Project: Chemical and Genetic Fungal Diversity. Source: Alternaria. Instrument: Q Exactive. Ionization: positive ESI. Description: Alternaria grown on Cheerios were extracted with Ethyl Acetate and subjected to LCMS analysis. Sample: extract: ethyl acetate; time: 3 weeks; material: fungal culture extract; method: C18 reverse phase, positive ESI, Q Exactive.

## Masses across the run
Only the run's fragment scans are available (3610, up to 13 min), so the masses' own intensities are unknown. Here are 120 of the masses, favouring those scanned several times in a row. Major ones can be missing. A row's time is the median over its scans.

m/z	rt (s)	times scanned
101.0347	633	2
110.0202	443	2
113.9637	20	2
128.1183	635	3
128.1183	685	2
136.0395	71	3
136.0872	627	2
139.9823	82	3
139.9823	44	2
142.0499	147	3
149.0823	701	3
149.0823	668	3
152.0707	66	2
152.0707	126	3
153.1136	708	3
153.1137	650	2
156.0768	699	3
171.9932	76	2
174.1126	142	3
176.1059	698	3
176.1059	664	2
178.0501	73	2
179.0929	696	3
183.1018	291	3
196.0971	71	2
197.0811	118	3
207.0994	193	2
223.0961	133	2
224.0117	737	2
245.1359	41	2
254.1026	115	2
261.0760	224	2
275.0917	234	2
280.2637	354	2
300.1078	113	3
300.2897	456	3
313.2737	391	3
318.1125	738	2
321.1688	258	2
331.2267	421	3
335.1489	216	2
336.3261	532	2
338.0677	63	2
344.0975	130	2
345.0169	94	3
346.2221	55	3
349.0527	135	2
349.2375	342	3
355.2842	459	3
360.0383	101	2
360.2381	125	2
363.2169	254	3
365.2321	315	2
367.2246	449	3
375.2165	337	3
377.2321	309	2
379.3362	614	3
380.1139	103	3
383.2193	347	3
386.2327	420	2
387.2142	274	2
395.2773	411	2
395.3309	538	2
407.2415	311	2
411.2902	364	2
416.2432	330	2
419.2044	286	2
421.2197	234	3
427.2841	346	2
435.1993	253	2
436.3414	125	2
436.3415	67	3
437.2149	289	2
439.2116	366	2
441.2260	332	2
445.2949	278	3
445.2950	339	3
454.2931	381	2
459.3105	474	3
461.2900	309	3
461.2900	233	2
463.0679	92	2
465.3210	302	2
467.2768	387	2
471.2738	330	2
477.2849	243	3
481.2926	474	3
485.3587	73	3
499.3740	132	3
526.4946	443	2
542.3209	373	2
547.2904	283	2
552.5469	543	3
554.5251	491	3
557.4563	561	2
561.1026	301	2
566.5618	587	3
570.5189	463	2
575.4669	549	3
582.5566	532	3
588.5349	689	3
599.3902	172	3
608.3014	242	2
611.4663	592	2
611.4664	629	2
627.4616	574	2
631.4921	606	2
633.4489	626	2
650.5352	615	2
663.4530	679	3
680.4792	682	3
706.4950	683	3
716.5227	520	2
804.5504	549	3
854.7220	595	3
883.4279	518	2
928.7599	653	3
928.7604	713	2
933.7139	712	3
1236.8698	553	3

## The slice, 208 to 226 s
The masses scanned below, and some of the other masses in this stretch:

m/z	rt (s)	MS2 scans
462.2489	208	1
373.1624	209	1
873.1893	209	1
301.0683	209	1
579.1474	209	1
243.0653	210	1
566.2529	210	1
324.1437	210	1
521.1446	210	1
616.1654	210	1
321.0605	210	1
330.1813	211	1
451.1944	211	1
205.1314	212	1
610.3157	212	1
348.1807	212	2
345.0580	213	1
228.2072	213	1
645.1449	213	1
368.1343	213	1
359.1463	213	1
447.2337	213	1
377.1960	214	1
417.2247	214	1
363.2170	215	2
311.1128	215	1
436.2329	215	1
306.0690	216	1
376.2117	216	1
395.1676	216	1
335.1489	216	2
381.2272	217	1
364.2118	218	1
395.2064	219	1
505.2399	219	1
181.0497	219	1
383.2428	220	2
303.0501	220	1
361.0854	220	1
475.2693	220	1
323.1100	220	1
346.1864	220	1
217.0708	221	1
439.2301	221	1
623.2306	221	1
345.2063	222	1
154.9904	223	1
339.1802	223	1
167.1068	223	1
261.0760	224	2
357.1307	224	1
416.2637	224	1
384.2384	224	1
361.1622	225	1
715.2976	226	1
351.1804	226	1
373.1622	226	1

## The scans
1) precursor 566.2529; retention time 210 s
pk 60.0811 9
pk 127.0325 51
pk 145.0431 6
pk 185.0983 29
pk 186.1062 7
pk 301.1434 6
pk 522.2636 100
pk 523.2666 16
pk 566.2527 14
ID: Precursor loses CO2 to 522.2636. By mass alone: 60.0811 C3H10N+. Tentative formulas, best first: C27H40N3O8S+, score 0.34. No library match.

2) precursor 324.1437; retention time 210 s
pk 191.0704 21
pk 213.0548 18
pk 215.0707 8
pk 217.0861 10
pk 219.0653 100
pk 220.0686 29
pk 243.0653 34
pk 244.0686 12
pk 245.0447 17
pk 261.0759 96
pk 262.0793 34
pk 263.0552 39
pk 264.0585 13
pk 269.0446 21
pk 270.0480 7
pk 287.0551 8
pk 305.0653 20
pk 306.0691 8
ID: Tentative composition C16H22NO6+. (p = 0.68).
Fragment ions:
- 261.0759 = C14H13O5+
- 243.0653 = C14H11O4+
- 219.0653 = C12H11O4+ (C4H11NO2 lost)
- 217.0861 = C13H13O3+ (C3H9NO3 lost)
- 215.0707 = C13H11O3+
- 213.0548 = C13H9O3+
- 191.0704 = C11H11O3+ (C5H11NO3 lost)

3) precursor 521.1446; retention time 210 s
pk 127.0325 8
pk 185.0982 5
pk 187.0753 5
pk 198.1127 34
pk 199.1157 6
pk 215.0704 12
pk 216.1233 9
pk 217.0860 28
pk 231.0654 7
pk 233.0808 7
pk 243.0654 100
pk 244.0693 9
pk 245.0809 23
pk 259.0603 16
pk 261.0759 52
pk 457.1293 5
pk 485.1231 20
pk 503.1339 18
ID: Tentative composition C28H25O10+. (p = 0.81).
Fragment ions:
- 503.1339 = C28H23O9+ (H2O lost)
- 485.1231 = C28H21O8+ (2 H2O lost)
- 457.1293 = C27H21O7+ (CH2O2 + H2O lost)
- 261.0759 = C14H13O5+
- 259.0603 = C14H11O5+
- 245.0809 = C14H13O4+
- 243.0654 = C14H11O4+
- 233.0808 = C13H13O4+
- 231.0654 = C13H11O4+
- 217.0860 = C13H13O3+
- 215.0704 = C13H11O3+
- 187.0753 = C12H11O2+

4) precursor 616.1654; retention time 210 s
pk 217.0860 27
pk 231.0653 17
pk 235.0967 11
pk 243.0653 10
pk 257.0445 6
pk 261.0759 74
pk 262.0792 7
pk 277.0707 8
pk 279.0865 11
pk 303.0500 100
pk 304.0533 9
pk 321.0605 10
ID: C29H30NO14+; most likely C29H26O14 as [M+NH4]+. No structure assigned. A better scan would help confirm this. (p = 0.78).
Fragment ions:
- 321.0605 = C15H13O8+
- 303.0500 = C15H11O7+
- 279.0865 = C14H15O6+
- 277.0707 = C14H13O6+
- 261.0759 = C14H13O5+
- 257.0445 = C14H9O5+
- 243.0653 = C14H11O4+
- 235.0967 = C13H15O4+
- 231.0653 = C13H11O4+
- 217.0860 = C13H13O3+

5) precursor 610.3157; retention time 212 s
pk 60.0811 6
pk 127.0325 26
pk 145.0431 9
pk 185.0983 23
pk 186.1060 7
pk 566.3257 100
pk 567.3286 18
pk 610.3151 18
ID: Precursor loses CO2 to 566.3257. By mass alone: 60.0811 C3H10N+. No confident formula. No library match.

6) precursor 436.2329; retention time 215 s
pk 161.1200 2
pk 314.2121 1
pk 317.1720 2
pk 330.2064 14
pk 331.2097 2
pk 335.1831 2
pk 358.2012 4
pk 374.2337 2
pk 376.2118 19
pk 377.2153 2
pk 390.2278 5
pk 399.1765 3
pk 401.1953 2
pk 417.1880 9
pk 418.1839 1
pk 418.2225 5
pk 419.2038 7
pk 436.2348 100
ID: C23H34NO7+; most likely C23H33NO7 as [M+H]+. No structure assigned. (p = 0.82).
Fragment ions:
- 436.2348 = precursor
- 418.2225 = C23H32NO6+ (H2O lost)
- 401.1953 = C23H29O6+ (H2O + NH3 lost)
- 390.2278 = C22H32NO5+ (CH2O2 lost)
- 376.2118 = C21H30NO5+ (C2H4O2 lost)
- 374.2337 = C22H32NO4+ (CH2O3 lost)
- 358.2012 = C21H28NO4+ (C2H6O3 lost)
- 330.2064 = C20H28NO3+ (C3H6O4 lost)
- 314.2121 = C20H28NO2+ (C3H6O5 lost)
- 161.1200 = C11H15N+•
Structure candidates for C23H33NO7 [M+H]+, most likely first:
- CCC1C(OC)=CCCCN2C(=O)C3(CC2C2CC(C)C(=O)O2)OC(=O)C(C)C3C1O 24%
- something else 76%

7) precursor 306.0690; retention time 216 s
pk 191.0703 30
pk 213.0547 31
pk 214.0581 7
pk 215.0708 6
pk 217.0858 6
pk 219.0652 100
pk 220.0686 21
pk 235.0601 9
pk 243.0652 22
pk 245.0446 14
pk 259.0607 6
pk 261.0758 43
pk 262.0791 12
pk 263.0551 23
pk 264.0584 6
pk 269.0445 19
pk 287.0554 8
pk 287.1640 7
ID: C15H13O7+; most likely C15H12O7 as [M+H]+. No structure assigned. The selected precursor is its M+1 isotope peak. (p = 0.82)

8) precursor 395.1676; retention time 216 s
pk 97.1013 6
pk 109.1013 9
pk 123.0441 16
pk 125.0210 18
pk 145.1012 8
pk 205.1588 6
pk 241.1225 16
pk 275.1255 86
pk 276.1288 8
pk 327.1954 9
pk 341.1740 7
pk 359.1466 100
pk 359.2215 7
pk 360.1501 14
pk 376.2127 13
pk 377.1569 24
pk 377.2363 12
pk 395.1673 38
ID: C18H28NaO8+; most likely C18H28O8 as [M+Na]+. No structure assigned. (p = 0.79).
Fragment ions:
- 395.1673 = precursor
- 377.1569 = C18H26NaO7+ (H2O lost)
- 275.1255 = C14H20NaO4+ (C4H8O4 lost)
- 241.1225 = C16H17O2+
- 205.1588 = C14H21O+ (C4H7NaO7 lost)
- 145.1012 = C11H13+
- 125.0210 = C4H6NaO3+
- 123.0441 = C7H7O2+
- 109.1013 = C8H13+
- 97.1013 = C7H13+

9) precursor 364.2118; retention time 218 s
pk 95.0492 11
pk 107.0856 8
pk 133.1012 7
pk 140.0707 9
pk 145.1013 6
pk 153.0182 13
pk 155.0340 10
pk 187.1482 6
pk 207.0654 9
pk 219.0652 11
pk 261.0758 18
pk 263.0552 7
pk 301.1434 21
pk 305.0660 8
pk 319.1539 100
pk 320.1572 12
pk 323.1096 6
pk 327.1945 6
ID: C20H30NO5+; most likely C20H26O5 as [M+NH4]+. No structure assigned. (p = 0.78).
Fragment ions:
- 319.1539 = C18H23O5+ (C2H7N lost)
- 301.1434 = C18H21O4+
- 219.0652 = C12H11O4+ (C8H19NO lost)
- 207.0654 = C11H11O4+ (C9H19NO lost)
- 187.1482 = C14H19+ (C6H11NO5 lost)
- 155.0340 = C7H7O4+
- 153.0182 = C7H5O4+
- 145.1013 = C11H13+
- 133.1012 = C10H13+
- 107.0856 = C8H11+
- 95.0492 = C6H7O+

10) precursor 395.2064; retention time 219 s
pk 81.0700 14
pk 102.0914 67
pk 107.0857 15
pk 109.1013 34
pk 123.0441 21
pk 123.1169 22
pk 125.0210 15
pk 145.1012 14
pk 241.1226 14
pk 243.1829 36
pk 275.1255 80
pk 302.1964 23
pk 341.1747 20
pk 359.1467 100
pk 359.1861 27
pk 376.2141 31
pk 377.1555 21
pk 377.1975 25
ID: Tentative composition C21H31O7+. A better scan would help confirm this.

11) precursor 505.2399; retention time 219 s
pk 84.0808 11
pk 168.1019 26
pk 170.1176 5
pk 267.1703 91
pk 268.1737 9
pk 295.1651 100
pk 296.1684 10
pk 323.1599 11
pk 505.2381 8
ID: Tentative formulas, best first: C23H41N2O6S2+, score 0.78. The first would be C23H40N2O6S2 as [M+H]+. Assuming C23H41N2O6S2+: fragment formulas: 323.1599 C16H23N2O5+, 295.1651 C15H23N2O4+, 267.1703 C14H23N2O3+, 170.1176 C9H16NO2+, 168.1019 C9H14NO2+, 84.0808 C5H10N+. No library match.

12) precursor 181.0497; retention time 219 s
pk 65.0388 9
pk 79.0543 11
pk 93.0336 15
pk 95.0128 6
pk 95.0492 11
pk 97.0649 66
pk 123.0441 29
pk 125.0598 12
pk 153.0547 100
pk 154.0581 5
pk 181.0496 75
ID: Ion formula C9H9O4+; adduct and structure open. (p = 1.00).
Fragment ions:
- 181.0496 = precursor
- 153.0547 = C8H9O3+ (CO lost)
- 125.0598 = C7H9O2+ (C2O2 lost)
- 123.0441 = C7H7O2+ (C2H2O2 lost)
- 97.0649 = C6H9O+ (C3O3 lost)
- 95.0492 = C6H7O+ (C3H2O3 lost)
- 95.0128 = C5H3O2+ (C4H6O2 lost)
- 93.0336 = C6H5O+ (C3H4O3 lost)
- 79.0543 = C6H7+ (C3H2O4 lost)
- 65.0388 = C5H5+ (C4H4O4 lost)

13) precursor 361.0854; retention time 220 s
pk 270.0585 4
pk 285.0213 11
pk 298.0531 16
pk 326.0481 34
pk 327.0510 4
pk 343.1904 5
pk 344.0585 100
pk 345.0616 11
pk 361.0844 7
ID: Tentative composition C17H17N2O5S+. (p = 0.65).
Fragment ions:
- 361.0844 = precursor
- 344.0585 = C17H14NO5S+ (NH3 lost)
- 326.0481 = C17H12NO4S+ (H2O + NH3 lost)
- 298.0531 = C16H12NO3S+ (CH5NO2 lost)
- 285.0213 = C15H9O4S+ (C2H8N2O lost)
- 270.0585 = C15H12NO2S+ (C2H5NO3 lost)

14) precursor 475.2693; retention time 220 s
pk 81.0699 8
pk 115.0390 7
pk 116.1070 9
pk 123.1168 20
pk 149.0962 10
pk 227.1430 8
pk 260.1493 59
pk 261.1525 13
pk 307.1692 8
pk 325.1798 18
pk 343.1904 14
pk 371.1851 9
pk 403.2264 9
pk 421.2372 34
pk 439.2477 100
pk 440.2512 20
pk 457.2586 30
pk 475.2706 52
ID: Tentative composition C27H39O7+. (p = 0.89).
Fragment ions:
- 475.2706 = precursor
- 457.2586 = C27H37O6+ (H2O lost)
- 439.2477 = C27H35O5+ (2 H2O lost)
- 421.2372 = C27H33O4+ (3 H2O lost)
- 403.2264 = C27H31O3+
- 371.1851 = C22H27O5+ (C5H12O2 lost)
- 343.1904 = C21H27O4+ (C6H12O3 lost)
- 325.1798 = C21H25O3+ (C6H14O4 lost)
- 227.1430 = C16H19O+
- 149.0962 = C10H13O+
- 123.1168 = C9H15+
- 115.0390 = C5H7O3+
- 81.0699 = C6H9+

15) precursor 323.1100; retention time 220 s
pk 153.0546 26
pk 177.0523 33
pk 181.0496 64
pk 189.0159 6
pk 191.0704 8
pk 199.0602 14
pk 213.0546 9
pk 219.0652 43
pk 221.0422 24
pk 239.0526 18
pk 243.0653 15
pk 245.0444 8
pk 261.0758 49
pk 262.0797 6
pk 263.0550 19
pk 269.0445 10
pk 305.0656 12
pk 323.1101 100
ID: C14H20NaO7+; most likely C14H20O7 as [M+Na]+. No structure assigned. (p = 0.94).
Fragment ions:
- 323.1101 = precursor
- 239.0526 = C9H12NaO6+ (C5H8O lost)
- 221.0422 = C9H10NaO5+ (C5H10O2 lost)
- 219.0652 = C12H11O4+
- 213.0546 = C13H9O3+
- 199.0602 = C9H11O5+ (C5H9NaO2 lost)
- 191.0704 = C11H11O3+
- 189.0159 = C8H6NaO4+ (C6H14O3 lost)
- 181.0496 = C9H9O4+ (C5H11NaO3 lost)
- 177.0523 = C8H10NaO3+ (C6H10O4 lost)
- 153.0546 = C8H9O3+ (C6H11NaO4 lost)

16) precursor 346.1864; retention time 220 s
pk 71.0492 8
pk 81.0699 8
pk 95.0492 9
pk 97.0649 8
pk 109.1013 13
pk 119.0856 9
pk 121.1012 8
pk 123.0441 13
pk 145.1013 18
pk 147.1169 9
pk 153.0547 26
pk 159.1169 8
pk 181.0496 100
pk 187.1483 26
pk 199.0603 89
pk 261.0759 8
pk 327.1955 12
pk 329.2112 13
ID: C16H28NO7+; most likely C16H24O7 as [M+NH4]+. No structure assigned. (p = 0.75).
Fragment ions:
- 199.0603 = C9H11O5+ (C7H17NO2 lost)
- 187.1483 = C14H19+
- 181.0496 = C9H9O4+
- 159.1169 = C12H15+
- 153.0547 = C8H9O3+ (C8H19NO4 lost)
- 147.1169 = C11H15+ (C5H13NO7 lost)
- 145.1013 = C11H13+
- 123.0441 = C7H7O2+
- 119.0856 = C9H11+
- 109.1013 = C8H13+
- 97.0649 = C6H9O+
- 95.0492 = C6H7O+
- 81.0699 = C6H9+
- 71.0492 = C4H7O+

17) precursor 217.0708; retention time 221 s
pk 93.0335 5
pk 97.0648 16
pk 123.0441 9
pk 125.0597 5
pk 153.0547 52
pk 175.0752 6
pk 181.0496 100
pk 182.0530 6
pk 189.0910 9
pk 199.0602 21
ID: C9H13O6+; most likely C9H12O6 as [M+H]+. No structure assigned. (p = 0.98).
Fragment ions:
- 199.0602 = C9H11O5+ (H2O lost)
- 181.0496 = C9H9O4+ (2 H2O lost)
- 153.0547 = C8H9O3+ (CH2O2 + H2O lost)
- 125.0597 = C7H9O2+ (C2H4O4 lost)
- 123.0441 = C7H7O2+ (C2H6O4 lost)
- 97.0648 = C6H9O+ (C3H4O5 lost)
- 93.0335 = C6H5O+ (C3H8O5 lost)

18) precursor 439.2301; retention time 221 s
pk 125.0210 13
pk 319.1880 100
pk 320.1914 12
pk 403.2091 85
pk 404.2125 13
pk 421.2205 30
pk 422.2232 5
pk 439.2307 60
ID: C21H36NaO8+; most likely C21H36O8 as [M+Na]+. No structure assigned. (p = 0.95).
Fragment ions:
- 439.2307 = precursor
- 421.2205 = C21H34NaO7+ (H2O lost)
- 319.1880 = C17H28NaO4+ (C4H8O4 lost)
- 125.0210 = C4H6NaO3+
Structure candidates for C21H36O8 [M+Na]+, most likely first:
- CC1CC2(CO2)C(O)C(C)C(O)C(C)C(=O)OC(C(C)O)C(C)C(O)C(C)C1=O 12%
- CCC1OC(=O)C(C)C(O)C(C)C(=O)C(C)(O)CC(C)C(=O)C(C)C(O)C1(C)O (in silico) 4%
- something else 84%

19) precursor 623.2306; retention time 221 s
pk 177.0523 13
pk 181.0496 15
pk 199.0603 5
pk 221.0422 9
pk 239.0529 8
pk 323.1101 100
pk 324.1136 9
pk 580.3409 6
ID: Appears at about the same time as scan 15, and the two masses fit one molecule, C14H20O7, as [M+Na]+ there and [2M+Na]+ here. So this ion is probably C28H40NaO14+.
Fragment ions:
- 323.1101 = C14H20NaO7+
- 239.0529 = C9H12NaO6+
- 221.0422 = C9H10NaO5+
- 199.0603 = C9H11O5+
- 181.0496 = C9H9O4+
- 177.0523 = C8H10NaO3+

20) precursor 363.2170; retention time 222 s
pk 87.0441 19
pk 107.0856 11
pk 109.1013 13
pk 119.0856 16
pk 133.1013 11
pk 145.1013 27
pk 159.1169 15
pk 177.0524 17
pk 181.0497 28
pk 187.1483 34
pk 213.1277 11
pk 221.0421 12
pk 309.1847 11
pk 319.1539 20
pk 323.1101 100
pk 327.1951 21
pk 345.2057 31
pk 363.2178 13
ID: C21H31O5+; most likely C21H30O5 as [M+H]+. No structure assigned. A better scan would help confirm this. (p = 0.75).
Fragment ions:
- 363.2178 = precursor
- 345.2057 = C21H29O4+ (H2O lost)
- 327.1951 = C21H27O3+ (2 H2O lost)
- 319.1539 = C18H23O5+ (C3H8 lost)
- 309.1847 = C21H25O2+ (3 H2O lost)
- 213.1277 = C15H17O+ (C6H14O4 lost)
- 187.1483 = C14H19+ (C7H12O5 lost)
- 181.0497 = C9H9O4+ (C12H22O lost)
- 159.1169 = C12H15+
- 145.1013 = C11H13+
- 133.1013 = C10H13+
- 119.0856 = C9H11+
- 109.1013 = C8H13+
- 107.0856 = C8H11+
- 87.0441 = C4H7O2+

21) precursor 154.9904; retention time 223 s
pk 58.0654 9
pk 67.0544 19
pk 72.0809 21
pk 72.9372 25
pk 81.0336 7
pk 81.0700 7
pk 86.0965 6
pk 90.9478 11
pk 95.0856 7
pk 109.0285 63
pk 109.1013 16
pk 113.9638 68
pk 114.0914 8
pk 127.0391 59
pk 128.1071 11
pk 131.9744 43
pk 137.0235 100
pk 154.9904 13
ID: Probably not a sample metabolite as such: iron adduct ion, FeC4H7N2O+. (p = 0.93)

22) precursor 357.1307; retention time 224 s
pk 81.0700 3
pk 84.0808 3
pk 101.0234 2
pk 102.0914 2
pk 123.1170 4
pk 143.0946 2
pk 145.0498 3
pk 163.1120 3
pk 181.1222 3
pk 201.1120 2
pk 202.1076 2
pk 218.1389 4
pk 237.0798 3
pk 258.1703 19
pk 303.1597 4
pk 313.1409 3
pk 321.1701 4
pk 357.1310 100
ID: Precursor loses CO2 to 313.1409. By mass alone: 163.1120 C11H15O+, 145.0498 C6H9O4+, 123.1170 C9H15+, 102.0914 C5H12NO+, 101.0234 C4H5O3+, 84.0808 C5H10N+, 81.0700 C6H9+. No confident formula. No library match.

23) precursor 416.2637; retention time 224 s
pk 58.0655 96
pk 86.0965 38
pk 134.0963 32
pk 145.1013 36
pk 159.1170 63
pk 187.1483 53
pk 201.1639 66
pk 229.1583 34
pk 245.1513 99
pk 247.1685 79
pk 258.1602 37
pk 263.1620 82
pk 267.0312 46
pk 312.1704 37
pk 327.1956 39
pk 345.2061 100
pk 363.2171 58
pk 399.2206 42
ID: Ion formula C21H38NO7+; adduct and structure open. A better scan would help confirm this. (p = 0.91).
Fragment ions:
- 363.2171 = C21H31O5+ (2 H2O + NH3 lost)
- 345.2061 = C21H29O4+
- 327.1956 = C21H27O3+
- 201.1639 = C15H21+
- 187.1483 = C14H19+
- 159.1170 = C12H15+
- 145.1013 = C11H13+

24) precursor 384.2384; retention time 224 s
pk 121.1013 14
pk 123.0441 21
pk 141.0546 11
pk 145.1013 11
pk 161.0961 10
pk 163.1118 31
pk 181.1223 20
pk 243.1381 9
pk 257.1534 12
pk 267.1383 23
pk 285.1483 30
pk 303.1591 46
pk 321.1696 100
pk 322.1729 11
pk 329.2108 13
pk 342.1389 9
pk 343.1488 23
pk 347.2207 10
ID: C20H34NO6+; most likely C20H30O6 as [M+NH4]+. No structure assigned. (p = 0.92).
Fragment ions:
- 321.1696 = C18H25O5+
- 303.1591 = C18H23O4+
- 285.1483 = C18H21O3+
- 267.1383 = C18H19O2+
- 257.1534 = C17H21O2+
- 181.1223 = C11H17O2+
- 163.1118 = C11H15O+
- 161.0961 = C11H13O+
- 145.1013 = C11H13+
- 141.0546 = C7H9O3+
- 123.0441 = C7H7O2+

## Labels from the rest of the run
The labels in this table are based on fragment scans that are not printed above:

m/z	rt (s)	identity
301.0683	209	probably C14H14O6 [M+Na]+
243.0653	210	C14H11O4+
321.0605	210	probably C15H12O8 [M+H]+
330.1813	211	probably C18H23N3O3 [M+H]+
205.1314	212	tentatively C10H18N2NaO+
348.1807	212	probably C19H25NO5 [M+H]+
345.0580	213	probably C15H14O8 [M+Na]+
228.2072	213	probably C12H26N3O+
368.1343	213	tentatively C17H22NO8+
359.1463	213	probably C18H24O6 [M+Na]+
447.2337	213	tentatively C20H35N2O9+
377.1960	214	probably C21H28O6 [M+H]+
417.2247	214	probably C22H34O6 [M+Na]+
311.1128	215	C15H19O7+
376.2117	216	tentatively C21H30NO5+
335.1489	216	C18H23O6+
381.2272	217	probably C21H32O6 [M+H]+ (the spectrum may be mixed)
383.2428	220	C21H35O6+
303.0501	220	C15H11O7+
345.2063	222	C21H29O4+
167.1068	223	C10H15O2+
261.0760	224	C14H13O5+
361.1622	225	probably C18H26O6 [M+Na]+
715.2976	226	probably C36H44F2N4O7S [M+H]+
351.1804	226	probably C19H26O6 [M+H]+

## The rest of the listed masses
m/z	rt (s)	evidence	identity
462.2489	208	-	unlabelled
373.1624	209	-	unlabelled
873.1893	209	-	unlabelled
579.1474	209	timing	probably [2M+Na]+ of the molecule that gives 301.0683 (C14H14O6)
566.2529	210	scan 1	unlabelled
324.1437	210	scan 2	tentatively C16H22NO6+
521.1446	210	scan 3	tentatively C28H25O10+
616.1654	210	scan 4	probably C29H26O14 [M+NH4]+
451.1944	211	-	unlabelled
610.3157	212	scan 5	unlabelled
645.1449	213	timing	probably [2M+H]+ of the molecule that gives 345.0580 (C15H14O8)
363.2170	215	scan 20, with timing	probably [M+H-H2O]+ of the molecule that gives 381.2272 (C21H32O6)
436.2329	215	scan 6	probably C23H33NO7 [M+H]+
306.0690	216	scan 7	perhaps an isotope peak of C15H13O7+
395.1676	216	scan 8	probably C18H28O8 [M+Na]+
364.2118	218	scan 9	probably C20H26O5 [M+NH4]+
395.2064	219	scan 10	tentatively C21H31O7+
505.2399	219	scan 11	unlabelled
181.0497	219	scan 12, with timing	probably [M+H-2H2O]+ of the molecule that gives 217.0708 (C9H12O6)
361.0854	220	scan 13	tentatively C17H17N2O5S+
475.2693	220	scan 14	tentatively C27H39O7+
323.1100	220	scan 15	probably C14H20O7 [M+Na]+
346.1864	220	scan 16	probably C16H24O7 [M+NH4]+
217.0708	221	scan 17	probably C9H12O6 [M+H]+
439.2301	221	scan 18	probably C21H36O8 [M+Na]+
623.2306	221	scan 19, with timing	probably [2M+Na]+ of the molecule that gives 323.1100 (C14H20O7)
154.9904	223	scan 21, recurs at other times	probably an iron adduct ion (perhaps background, or a peak's tail)
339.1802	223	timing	probably [M+H]+ of the molecule that gives 361.1622 (C18H26O6)
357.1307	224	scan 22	unlabelled
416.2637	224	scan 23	probably C21H38NO7+
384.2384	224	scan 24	probably C20H30O6 [M+NH4]+
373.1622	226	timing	probably [M+Na]+ of the molecule that gives 351.1804 (C19H26O6)

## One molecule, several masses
- At 209 s, 2 masses probably come from one molecule, C14H14O6: 301.0683 [M+Na]+ and 579.1474 [2M+Na]+.
- At 213 s, 2 masses probably come from one molecule, C15H14O8: 345.0580 [M+Na]+ and 645.1449 [2M+H]+.
- At 217 s, 2 masses probably come from one molecule, C21H32O6: 381.2272 [M+H]+ and 363.2170 [M+H-H2O]+.
- At 220 s, 2 masses probably come from one molecule, C14H20O7: 323.1100 [M+Na]+ and 623.2306 [2M+Na]+.
- At 221 s, 2 masses probably come from one molecule, C9H12O6: 217.0708 [M+H]+ and 181.0497 [M+H-2H2O]+.
- At 225 s, 2 masses probably come from one molecule, C18H26O6: 361.1622 [M+Na]+ and 339.1802 [M+H]+.
- At 226 s, 2 masses probably come from one molecule, C19H26O6: 351.1804 [M+H]+ and 373.1622 [M+Na]+.